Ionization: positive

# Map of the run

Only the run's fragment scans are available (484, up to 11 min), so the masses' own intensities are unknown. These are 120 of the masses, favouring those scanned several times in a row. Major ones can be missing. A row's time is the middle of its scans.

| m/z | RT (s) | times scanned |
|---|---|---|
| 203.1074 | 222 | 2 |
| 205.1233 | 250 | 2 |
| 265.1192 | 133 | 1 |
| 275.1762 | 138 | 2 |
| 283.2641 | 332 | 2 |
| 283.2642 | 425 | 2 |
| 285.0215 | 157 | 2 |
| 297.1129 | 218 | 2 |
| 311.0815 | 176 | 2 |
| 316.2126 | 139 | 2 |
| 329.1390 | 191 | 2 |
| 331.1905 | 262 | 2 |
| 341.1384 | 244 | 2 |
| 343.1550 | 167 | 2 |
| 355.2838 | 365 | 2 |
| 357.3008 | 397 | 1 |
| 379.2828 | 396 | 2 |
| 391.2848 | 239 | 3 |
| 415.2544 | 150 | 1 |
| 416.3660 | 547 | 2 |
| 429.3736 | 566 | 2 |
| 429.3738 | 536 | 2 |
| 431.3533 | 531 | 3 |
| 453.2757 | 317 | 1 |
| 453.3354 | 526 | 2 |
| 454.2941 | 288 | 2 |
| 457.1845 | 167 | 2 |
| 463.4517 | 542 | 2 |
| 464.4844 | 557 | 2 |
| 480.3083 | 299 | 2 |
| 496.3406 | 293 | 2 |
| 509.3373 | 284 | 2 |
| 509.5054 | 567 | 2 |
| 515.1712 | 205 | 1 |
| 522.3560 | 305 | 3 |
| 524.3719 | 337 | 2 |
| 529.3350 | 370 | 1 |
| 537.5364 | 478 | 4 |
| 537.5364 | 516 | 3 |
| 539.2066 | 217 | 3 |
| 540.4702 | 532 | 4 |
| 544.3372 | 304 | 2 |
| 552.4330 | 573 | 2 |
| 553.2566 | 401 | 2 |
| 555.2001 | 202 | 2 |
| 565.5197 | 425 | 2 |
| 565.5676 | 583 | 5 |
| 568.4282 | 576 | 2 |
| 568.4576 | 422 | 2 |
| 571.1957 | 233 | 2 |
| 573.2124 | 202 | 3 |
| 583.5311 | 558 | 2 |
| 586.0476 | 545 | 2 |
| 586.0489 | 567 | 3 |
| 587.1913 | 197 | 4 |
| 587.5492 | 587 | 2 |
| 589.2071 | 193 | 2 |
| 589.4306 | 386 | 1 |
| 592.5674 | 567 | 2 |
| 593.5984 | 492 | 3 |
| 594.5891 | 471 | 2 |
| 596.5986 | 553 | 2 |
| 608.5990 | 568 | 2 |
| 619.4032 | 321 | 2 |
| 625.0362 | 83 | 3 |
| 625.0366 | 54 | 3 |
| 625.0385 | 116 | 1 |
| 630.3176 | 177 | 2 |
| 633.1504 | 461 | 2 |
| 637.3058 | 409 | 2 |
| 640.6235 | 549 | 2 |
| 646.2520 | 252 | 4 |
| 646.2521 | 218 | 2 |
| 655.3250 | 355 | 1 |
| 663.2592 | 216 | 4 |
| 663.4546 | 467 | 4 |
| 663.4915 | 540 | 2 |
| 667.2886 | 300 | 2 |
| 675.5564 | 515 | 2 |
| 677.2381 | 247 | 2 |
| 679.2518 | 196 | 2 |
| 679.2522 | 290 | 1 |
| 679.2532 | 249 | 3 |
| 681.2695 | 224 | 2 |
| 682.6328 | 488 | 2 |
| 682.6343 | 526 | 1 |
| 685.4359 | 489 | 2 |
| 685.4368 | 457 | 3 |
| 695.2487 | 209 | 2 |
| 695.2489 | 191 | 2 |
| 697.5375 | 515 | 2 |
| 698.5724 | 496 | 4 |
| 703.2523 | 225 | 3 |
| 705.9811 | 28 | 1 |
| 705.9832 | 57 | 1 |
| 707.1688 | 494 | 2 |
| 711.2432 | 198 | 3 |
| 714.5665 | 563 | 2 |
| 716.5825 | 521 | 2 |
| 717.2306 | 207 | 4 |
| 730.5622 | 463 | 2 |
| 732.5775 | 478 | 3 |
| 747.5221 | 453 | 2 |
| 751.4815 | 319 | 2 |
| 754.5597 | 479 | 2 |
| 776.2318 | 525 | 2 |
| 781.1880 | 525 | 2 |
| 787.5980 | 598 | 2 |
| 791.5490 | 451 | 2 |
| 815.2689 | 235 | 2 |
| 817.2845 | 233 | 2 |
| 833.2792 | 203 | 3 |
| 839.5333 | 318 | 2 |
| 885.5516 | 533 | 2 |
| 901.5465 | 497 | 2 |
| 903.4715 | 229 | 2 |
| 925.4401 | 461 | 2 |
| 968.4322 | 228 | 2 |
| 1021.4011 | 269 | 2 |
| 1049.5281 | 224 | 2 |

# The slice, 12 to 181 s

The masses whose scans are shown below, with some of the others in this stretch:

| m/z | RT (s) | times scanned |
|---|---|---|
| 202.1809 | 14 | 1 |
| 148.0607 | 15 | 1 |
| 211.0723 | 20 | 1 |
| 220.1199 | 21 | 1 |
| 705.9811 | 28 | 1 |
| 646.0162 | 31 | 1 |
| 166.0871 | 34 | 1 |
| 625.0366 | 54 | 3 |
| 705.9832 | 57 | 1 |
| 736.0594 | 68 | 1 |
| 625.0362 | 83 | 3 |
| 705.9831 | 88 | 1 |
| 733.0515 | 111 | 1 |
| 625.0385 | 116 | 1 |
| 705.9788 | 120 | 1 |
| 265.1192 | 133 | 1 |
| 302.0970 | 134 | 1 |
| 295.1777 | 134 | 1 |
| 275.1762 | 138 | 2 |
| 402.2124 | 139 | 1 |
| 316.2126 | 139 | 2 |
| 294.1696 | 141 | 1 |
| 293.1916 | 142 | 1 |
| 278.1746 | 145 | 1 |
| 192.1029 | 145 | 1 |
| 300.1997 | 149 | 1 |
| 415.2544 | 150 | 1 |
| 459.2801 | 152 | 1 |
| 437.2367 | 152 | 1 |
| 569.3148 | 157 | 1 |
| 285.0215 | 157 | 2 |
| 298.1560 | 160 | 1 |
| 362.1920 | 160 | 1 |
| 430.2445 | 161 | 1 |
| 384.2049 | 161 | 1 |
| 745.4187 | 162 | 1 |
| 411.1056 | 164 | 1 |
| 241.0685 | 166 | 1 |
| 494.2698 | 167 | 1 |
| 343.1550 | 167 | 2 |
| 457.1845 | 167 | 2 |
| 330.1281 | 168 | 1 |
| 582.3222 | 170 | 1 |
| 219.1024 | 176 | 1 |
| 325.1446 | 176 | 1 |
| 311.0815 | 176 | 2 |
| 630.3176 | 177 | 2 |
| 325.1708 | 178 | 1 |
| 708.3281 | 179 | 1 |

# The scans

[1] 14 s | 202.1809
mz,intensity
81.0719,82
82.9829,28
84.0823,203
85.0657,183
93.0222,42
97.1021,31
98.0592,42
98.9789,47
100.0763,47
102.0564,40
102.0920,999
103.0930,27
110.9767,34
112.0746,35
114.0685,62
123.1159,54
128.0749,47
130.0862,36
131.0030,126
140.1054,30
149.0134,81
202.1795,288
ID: C11H24NO2+; most likely C11H23NO2 as [M+H]+. No structure assigned. A better scan would help confirm this.
Annotated peaks:
- 85.0657 = C5H9O+
- 100.0763 = C5H10NO+
- 102.0564 = C4H8NO2+
- 102.0920 = C5H12NO+
- 202.1795 = C11H24NO2+ (precursor)
Candidates for C11H23NO2 [M+H]+, with the chance of each:
- 4-Hydroxy-1-(2-hydroxyethyl)-2,2,6,6-tetramethylpiperidine, CC1(C)CC(O)CC(C)(C)N1CCO: 30%
- 1-(1-hydroxyethyl)-2,2,6,6-tetramethylpiperidin-4-ol, CC(O)N1C(C)(C)CC(O)CC1(C)C: 5%
- other: 65%

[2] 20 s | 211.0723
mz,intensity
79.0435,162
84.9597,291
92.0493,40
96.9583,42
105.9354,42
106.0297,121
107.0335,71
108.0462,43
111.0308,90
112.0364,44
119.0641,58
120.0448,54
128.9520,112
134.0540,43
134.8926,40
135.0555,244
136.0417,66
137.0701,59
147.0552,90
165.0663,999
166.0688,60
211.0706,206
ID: Tentative composition C9H11N2O4+. The call may need more than this one scan.
Annotated peaks:
- 92.0493 = C6H6N+
- 106.0297 = C6H4NO+
- 107.0335 = C3H7O4+
- 120.0448 = C7H6NO+
- 135.0555 = C7H7N2O+
- 147.0552 = C8H7N2O+
- 165.0663 = C8H9N2O2+
- 211.0706 = C9H11N2O4+ (precursor)
Candidates for C9H10N2O4 [M+H]+, with the chance of each:
- 2-hydroxy-3-(pyridine-3-carbonylamino)propanoic acid, O=C(NCC(O)C(=O)O)c1cccnc1: 41%
- other: 59%

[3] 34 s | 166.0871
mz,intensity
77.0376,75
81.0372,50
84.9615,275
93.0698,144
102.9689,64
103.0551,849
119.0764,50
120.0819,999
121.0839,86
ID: [M+H]+ of C9H11NO2, probably Phenylalanine, NC(Cc1ccccc1)C(=O)O.
Annotated peaks:
- 93.0698 = C7H9+ (*Cc1ccccc1)
- 103.0551 = C8H7+
- 120.0819 = C8H10N+ phenylalanine immonium
Candidates for C9H11NO2 [M+H]+, with the chance of each:
- Phenylalanine, NC(Cc1ccccc1)C(=O)O: 88%
- other: 12%

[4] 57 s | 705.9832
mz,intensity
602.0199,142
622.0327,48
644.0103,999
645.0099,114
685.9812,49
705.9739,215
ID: No confident match or formula.

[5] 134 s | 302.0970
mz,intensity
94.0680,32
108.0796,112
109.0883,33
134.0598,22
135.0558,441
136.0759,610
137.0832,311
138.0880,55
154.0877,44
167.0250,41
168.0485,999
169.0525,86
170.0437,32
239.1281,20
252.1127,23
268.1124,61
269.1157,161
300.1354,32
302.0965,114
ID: [M+H]+ of C15H15N3O2S; best candidate, uncertain: Cc1c[nH]c(CSc2nc3ccc(O)cc3[nH]2)c(C)c1=O. Class: Benzimidazoles.
Annotated peaks:
- 135.0558 = C7H7N2O+
- 136.0759 = C8H10NO+
- 137.0832 = C8H11NO+•
- 154.0877 = C8H12NO2+
- 168.0485 = C8H10NOS+
- 302.0965 = C15H16N3O2S+ (precursor)
Candidates for C15H15N3O2S [M+H]+, with the chance of each:
- Cc1c[nH]c(CSc2nc3ccc(O)cc3[nH]2)c(C)c1=O: 57%
- COc1ccnc(CSc2nc3c(O)cccc3[nH]2)c1C (in silico): 4%
- other: 39%

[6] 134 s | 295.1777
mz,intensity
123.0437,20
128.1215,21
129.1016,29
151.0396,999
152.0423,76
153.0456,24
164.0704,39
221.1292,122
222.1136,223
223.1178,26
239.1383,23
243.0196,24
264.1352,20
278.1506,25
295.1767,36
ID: Tentative composition C14H23N4O3+. Another ion of the same compound would help confirm this.
Annotated peaks:
- 151.0396 = C8H7O3+
- 221.1292 = C12H17N2O2+
- 222.1136 = C12H16NO3+
- 295.1767 = C14H23N4O3+ (precursor)

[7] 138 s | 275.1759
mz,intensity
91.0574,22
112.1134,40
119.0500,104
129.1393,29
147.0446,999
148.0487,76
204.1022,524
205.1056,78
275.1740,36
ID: [M+H]+ of C16H22N2O2, probably O=C(C=Cc1ccc(O)cc1)NCCCN1CCCC1. Class: Cinnamic acids and derivatives.
Annotated peaks:
- 119.0500 = C8H7O+ (*C=Cc1ccc(O)cc1)
- 147.0446 = C9H7O2+ coumaroyl acylium
- 204.1022 = C12H14NO2+ (*CCCNC(=O)C=Cc1ccc(O)cc1)
- 275.1740 = C16H23N2O2+ (precursor)
Candidates for C16H22N2O2 [M+H]+, with the chance of each:
- O=C(C=Cc1ccc(O)cc1)NCCCN1CCCC1: 74%
- other: 26%

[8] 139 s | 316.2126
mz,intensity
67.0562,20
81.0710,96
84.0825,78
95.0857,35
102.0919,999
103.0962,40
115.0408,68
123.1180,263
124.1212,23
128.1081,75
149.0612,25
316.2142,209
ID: C16H30NO5+; most likely C16H29NO5 as [M+H]+. No structure assigned. Class: Fatty Acyls.
Annotated peaks:
- 81.0710 = C6H9+
- 102.0919 = C5H12NO+
- 123.1180 = C9H15+
- 128.1081 = C7H14NO+
- 316.2142 = C16H30NO5+ (precursor)
Candidates for C16H29NO5 [M+H]+, with the chance of each:
- COC(=O)CCC(=O)OCCN1C(C)(C)CC(O)CC1(C)C: 11%
- CC1(C)CC(OC(=O)CCCC(=O)O)CC(C)(C)N1CCO (in silico): 3%
- COC(=O)CCC(=O)OC1CC(C)(C)N(CCO)C(C)(C)C1 (in silico): 3%
- other: 83%

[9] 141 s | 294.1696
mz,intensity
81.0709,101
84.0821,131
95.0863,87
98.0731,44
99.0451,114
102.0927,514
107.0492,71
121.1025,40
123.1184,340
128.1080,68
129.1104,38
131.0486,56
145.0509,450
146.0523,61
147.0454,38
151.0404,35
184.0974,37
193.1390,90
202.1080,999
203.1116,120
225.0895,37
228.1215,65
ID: Fragments with one fitting formula: 128.1080 C7H14NO+, 99.0451 C5H7O2+, 95.0863 C7H11+, 81.0709 C6H9+.

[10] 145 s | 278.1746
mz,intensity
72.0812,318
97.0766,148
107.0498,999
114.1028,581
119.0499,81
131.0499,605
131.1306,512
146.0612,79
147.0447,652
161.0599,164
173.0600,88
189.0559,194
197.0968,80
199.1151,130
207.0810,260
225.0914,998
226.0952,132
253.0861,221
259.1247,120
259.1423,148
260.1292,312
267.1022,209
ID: Fragments with one fitting formula: 114.1028 C5H12N3+, 107.0498 C7H7O+, 97.0766 C5H9N2+, 72.0812 C4H10N+.

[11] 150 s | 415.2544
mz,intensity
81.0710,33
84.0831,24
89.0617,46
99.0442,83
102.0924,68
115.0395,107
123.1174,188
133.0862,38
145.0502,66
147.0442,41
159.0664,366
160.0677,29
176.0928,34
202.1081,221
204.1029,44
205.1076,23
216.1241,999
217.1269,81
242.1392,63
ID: Ion formula C18H39O10+; adduct and structure open. Much of the strong signal is not assigned to this ion.

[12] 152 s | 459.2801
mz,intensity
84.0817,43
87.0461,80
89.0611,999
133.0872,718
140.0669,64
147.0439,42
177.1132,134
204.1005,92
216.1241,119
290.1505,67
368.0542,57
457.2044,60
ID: [M+H]+ of C20H42O11, probably decaethylene glycol, OCCOCCOCCOCCOCCOCCOCCOCCOCCOCCO. A better scan would help confirm this.
Annotated peaks:
- 89.0611 = C4H9O2+ (*CCOCCO)
- 133.0872 = C6H13O3+ (*CCOCCOCCO)
- 147.0439 = C9H7O2+
- 177.1132 = C8H17O4+ (*CCOCCOCCOCCO)
Candidates for C20H42O11 [M+H]+, with the chance of each:
- decaethylene glycol, OCCOCCOCCOCCOCCOCCOCCOCCOCCOCCO: 76%
- other: 24%

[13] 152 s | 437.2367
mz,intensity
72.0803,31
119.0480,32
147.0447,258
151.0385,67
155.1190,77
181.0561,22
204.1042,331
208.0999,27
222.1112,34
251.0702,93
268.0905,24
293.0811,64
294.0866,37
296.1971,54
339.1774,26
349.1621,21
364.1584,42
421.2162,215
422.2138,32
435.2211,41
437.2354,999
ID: Ion formula C18H38NaO10+; adduct and structure open. Another ion of the same compound would help confirm this.

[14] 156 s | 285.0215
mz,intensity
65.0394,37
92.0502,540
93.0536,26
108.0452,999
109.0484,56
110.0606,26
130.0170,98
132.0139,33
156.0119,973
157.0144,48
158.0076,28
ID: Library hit: Sulfachloropyridazine; C10H9ClN4O2S; [M+H]+; Nc1ccc(S(=O)(=O)Nc2ccc(Cl)nn2)cc1. Isomers are not excluded. Belongs to Benzene and substituted derivatives.
Annotated peaks:
- 65.0394 = C5H5+
- 92.0502 = C6H6N+ (*c1ccc(N)cc1)
- 108.0452 = C6H6NO+
- 110.0606 = C6H8NO+
- 130.0170 = C4H5ClN3+ (*Nc1ccc(Cl)nn1)
- 156.0119 = C6H6NO2S+ (*S(=O)(=O)c1ccc(N)cc1)

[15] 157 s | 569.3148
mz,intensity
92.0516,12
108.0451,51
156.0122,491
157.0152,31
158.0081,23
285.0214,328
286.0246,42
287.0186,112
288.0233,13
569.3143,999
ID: Ion formula C24H50NaO13+; adduct and structure open. Another ion of the same compound would help confirm this.

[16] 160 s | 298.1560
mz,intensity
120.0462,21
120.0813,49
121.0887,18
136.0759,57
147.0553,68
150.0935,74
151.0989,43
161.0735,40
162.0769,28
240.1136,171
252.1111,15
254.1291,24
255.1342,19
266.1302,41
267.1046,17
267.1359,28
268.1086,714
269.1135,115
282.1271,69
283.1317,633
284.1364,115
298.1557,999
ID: [M+H]+ of C17H19N3O2; best candidate, uncertain: COc1ccc2nc(Cc3ncc(C)c(OC)c3C)[nH]c2c1.
Annotated peaks:
- 120.0813 = C8H10N+
- 136.0759 = C8H10NO+
- 147.0553 = C8H7N2O+
- 240.1136 = C14H14N3O+
- 266.1302 = C16H16N3O+
- 268.1086 = C15H14N3O2+
- 283.1317 = C16H17N3O2+•
- 298.1557 = C17H20N3O2+ (precursor)
Candidates for C17H19N3O2 [M+H]+, with the chance of each:
- COc1ccc2nc(Cc3ncc(C)c(OC)c3C)[nH]c2c1: 52%
- C=C1C(C)=C(OC)C(C)=CN1c1nc2ccc(OC)cc2[nH]1: 16%
- COc1ccc2c(c1)=NC(C)(c1ncc(C)c(OC)c1C)N=2: 4%
- other: 28%

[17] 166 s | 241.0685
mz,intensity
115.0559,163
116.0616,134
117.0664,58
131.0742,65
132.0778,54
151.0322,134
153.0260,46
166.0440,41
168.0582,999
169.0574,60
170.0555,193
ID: Candidate ion formulas, none certain: C15H13OS+ 0.13.

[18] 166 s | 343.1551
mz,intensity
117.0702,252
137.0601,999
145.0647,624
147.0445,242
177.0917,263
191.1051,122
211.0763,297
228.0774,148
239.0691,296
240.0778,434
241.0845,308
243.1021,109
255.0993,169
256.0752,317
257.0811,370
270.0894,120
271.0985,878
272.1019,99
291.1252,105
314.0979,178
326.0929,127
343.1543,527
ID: Ion formula C20H23O5+; adduct and structure open.
Annotated peaks:
- 117.0702 = C9H9+
- 137.0601 = C8H9O2+
- 145.0647 = C10H9O+
- 147.0445 = C9H7O2+
- 177.0917 = C11H13O2+
- 211.0763 = C14H11O2+
- 243.1021 = C15H15O3+
- 256.0752 = C15H12O4+•
- 257.0811 = C15H13O4+
- 270.0894 = C16H14O4+•
- 271.0985 = C16H15O4+
- 291.1252 = C16H19O5+
- 343.1543 = C20H23O5+ (precursor)

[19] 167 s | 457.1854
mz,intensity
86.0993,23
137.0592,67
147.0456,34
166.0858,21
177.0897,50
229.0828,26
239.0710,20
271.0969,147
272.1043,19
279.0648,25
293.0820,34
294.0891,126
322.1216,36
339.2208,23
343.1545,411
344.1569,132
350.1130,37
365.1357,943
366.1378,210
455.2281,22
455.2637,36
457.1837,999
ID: Tentative composition C23H30NaO8+. A better scan would help confirm this.

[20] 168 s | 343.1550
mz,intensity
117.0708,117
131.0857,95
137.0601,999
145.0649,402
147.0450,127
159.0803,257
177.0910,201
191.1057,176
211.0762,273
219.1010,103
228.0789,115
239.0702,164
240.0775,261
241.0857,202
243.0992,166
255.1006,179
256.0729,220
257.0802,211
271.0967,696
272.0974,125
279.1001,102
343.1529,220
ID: Tentative composition C20H23O5+. A better scan would help confirm this.
Annotated peaks:
- 117.0708 = C9H9+
- 131.0857 = C10H11+
- 137.0601 = C8H9O2+
- 145.0649 = C10H9O+
- 147.0450 = C9H7O2+
- 159.0803 = C11H11O+
- 177.0910 = C11H13O2+
- 211.0762 = C14H11O2+
- 228.0789 = C14H12O3+•
- 271.0967 = C16H15O4+
- 343.1529 = C20H23O5+ (precursor)

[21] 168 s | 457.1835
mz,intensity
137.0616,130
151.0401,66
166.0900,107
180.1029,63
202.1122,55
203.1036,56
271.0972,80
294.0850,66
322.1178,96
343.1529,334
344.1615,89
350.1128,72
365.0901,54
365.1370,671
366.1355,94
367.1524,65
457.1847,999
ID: C23H30NaO8+; most likely C23H30O8 as [M+Na]+. No structure assigned.
Annotated peaks:
- 151.0401 = C8H7O3+
- 271.0972 = C16H15O4+
- 322.1178 = C18H19NaO4+•
- 343.1529 = C18H24NaO5+
- 344.1615 = C18H25NaO5+•
- 365.1370 = C20H22NaO5+
- 367.1524 = C20H24NaO5+
- 457.1847 = C23H30NaO8+ (precursor)

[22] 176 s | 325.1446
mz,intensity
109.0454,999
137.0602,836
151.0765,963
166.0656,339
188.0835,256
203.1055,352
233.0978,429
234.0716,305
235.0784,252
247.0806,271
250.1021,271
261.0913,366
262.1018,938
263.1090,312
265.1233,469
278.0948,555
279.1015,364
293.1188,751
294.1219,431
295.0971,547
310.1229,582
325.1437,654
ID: Ion formula C20H21O4+; adduct and structure open.

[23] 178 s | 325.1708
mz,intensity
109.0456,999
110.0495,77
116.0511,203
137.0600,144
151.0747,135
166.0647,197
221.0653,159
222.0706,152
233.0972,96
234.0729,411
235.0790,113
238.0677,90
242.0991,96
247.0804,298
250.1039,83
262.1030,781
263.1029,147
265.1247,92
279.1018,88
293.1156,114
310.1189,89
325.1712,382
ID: [M+H]+ of C20H21FN2O, probably Citalopram, CN(C)CCCC1(c2ccc(F)cc2)OCc2cc(C#N)ccc21. Class: Benzene and substituted derivatives.
Annotated peaks:
- 109.0456 = C7H6F+ fluorobenzyl
- 116.0511 = C5H7FNO+
- 221.0653 = C15H8FN+•
- 233.0972 = C17H13O+
- 238.0677 = C15H9FNO+ (*C1(c2ccc(F)cc2)OCc2cc(C#N)ccc21)
- 242.0991 = C15H13FNO+
- 247.0804 = C17H10FN+•
- 250.1039 = C17H13FN+
- 262.1030 = C18H13FN+
- 325.1712 = C20H22FN2O+ (precursor)
Candidates for C20H21FN2O [M+H]+, with the chance of each:
- Citalopram, CN(C)CCCC1(c2ccc(F)cc2)OCc2cc(C#N)ccc21: 85%
- other: 15%

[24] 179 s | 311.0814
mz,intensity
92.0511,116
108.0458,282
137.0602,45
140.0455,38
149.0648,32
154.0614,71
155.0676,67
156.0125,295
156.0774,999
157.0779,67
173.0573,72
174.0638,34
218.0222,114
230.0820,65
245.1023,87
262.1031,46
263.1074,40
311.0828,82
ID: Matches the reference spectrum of Sulfadimethoxine. Formula C12H14N4O4S, ion [M+H]+, structure COc1cc(NS(=O)(=O)c2ccc(N)cc2)nc(OC)n1. Alternative with the same formula: Sulfadoxine (COc1ncnc(NS(=O)(=O)c2ccc(N)cc2)c1OC). Compound class: Benzene and substituted derivatives.
Annotated peaks:
- 108.0458 = C6H6NO+
- 154.0614 = C6H8N3O2+
- 156.0125 = C6H6NO2S+
- 156.0774 = C6H10N3O2+
- 173.0573 = C6H9N2O4+
- 311.0828 = C12H15N4O4S+ (precursor)

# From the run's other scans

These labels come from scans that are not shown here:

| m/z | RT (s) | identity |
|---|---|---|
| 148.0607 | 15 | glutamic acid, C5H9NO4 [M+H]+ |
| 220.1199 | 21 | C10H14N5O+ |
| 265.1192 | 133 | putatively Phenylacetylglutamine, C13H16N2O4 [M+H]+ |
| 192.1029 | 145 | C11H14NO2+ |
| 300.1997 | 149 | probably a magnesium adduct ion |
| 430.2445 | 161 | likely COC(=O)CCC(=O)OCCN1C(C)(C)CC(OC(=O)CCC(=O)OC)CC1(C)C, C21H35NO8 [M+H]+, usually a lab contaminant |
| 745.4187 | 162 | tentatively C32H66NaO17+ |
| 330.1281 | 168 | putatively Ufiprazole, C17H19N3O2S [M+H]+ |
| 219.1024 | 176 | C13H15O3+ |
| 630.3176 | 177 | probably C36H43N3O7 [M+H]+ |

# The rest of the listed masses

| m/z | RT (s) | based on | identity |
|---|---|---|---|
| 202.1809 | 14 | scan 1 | probably C11H23NO2 [M+H]+ |
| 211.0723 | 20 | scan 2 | tentatively C9H11N2O4+ |
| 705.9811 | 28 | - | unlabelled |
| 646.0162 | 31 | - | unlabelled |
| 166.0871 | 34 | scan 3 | likely Phenylalanine, C9H11NO2 [M+H]+ |
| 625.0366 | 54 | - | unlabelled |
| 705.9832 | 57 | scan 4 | unlabelled |
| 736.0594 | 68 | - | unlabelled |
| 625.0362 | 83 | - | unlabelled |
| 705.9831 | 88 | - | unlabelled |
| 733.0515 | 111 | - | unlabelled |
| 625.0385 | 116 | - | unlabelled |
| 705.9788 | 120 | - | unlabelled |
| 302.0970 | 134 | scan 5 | tentatively Cc1c[nH]c(CSc2nc3ccc(O)cc3[nH]2)c(C)c1=O, C15H15N3O2S [M+H]+ |
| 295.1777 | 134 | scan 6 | tentatively C14H23N4O3+ |
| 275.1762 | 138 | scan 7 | likely O=C(C=Cc1ccc(O)cc1)NCCCN1CCCC1, C16H22N2O2 [M+H]+ |
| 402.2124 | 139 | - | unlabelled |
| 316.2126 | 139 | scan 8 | probably C16H29NO5 [M+H]+ |
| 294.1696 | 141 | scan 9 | unlabelled |
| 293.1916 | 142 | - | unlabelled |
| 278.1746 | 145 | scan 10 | unlabelled |
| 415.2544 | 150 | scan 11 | probably C18H39O10+ (the spectrum may be mixed) |
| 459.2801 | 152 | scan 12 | likely decaethylene glycol, C20H42O11 [M+H]+, usually a lab contaminant |
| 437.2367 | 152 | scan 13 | probably C18H38NaO10+ |
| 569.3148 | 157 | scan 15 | probably C24H50NaO13+ |
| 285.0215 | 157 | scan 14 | putatively Sulfachloropyridazine, C10H9ClN4O2S [M+H]+, often an added standard |
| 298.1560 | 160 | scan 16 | tentatively COc1ccc2nc(Cc3ncc(C)c(OC)c3C)[nH]c2c1, C17H19N3O2 [M+H]+ |
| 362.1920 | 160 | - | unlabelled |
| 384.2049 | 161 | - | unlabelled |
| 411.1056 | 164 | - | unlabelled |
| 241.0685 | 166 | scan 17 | unlabelled |
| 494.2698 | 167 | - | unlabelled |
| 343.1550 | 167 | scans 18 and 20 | C20H23O5+ |
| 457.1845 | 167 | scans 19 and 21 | probably C23H30O8 [M+Na]+ |
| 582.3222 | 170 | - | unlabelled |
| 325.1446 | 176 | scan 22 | probably C20H21O4+ |
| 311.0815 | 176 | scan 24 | putatively Sulfadimethoxine or an isomer, C12H14N4O4S [M+H]+, often an added standard |
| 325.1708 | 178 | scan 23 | likely Citalopram, C20H21FN2O [M+H]+ |
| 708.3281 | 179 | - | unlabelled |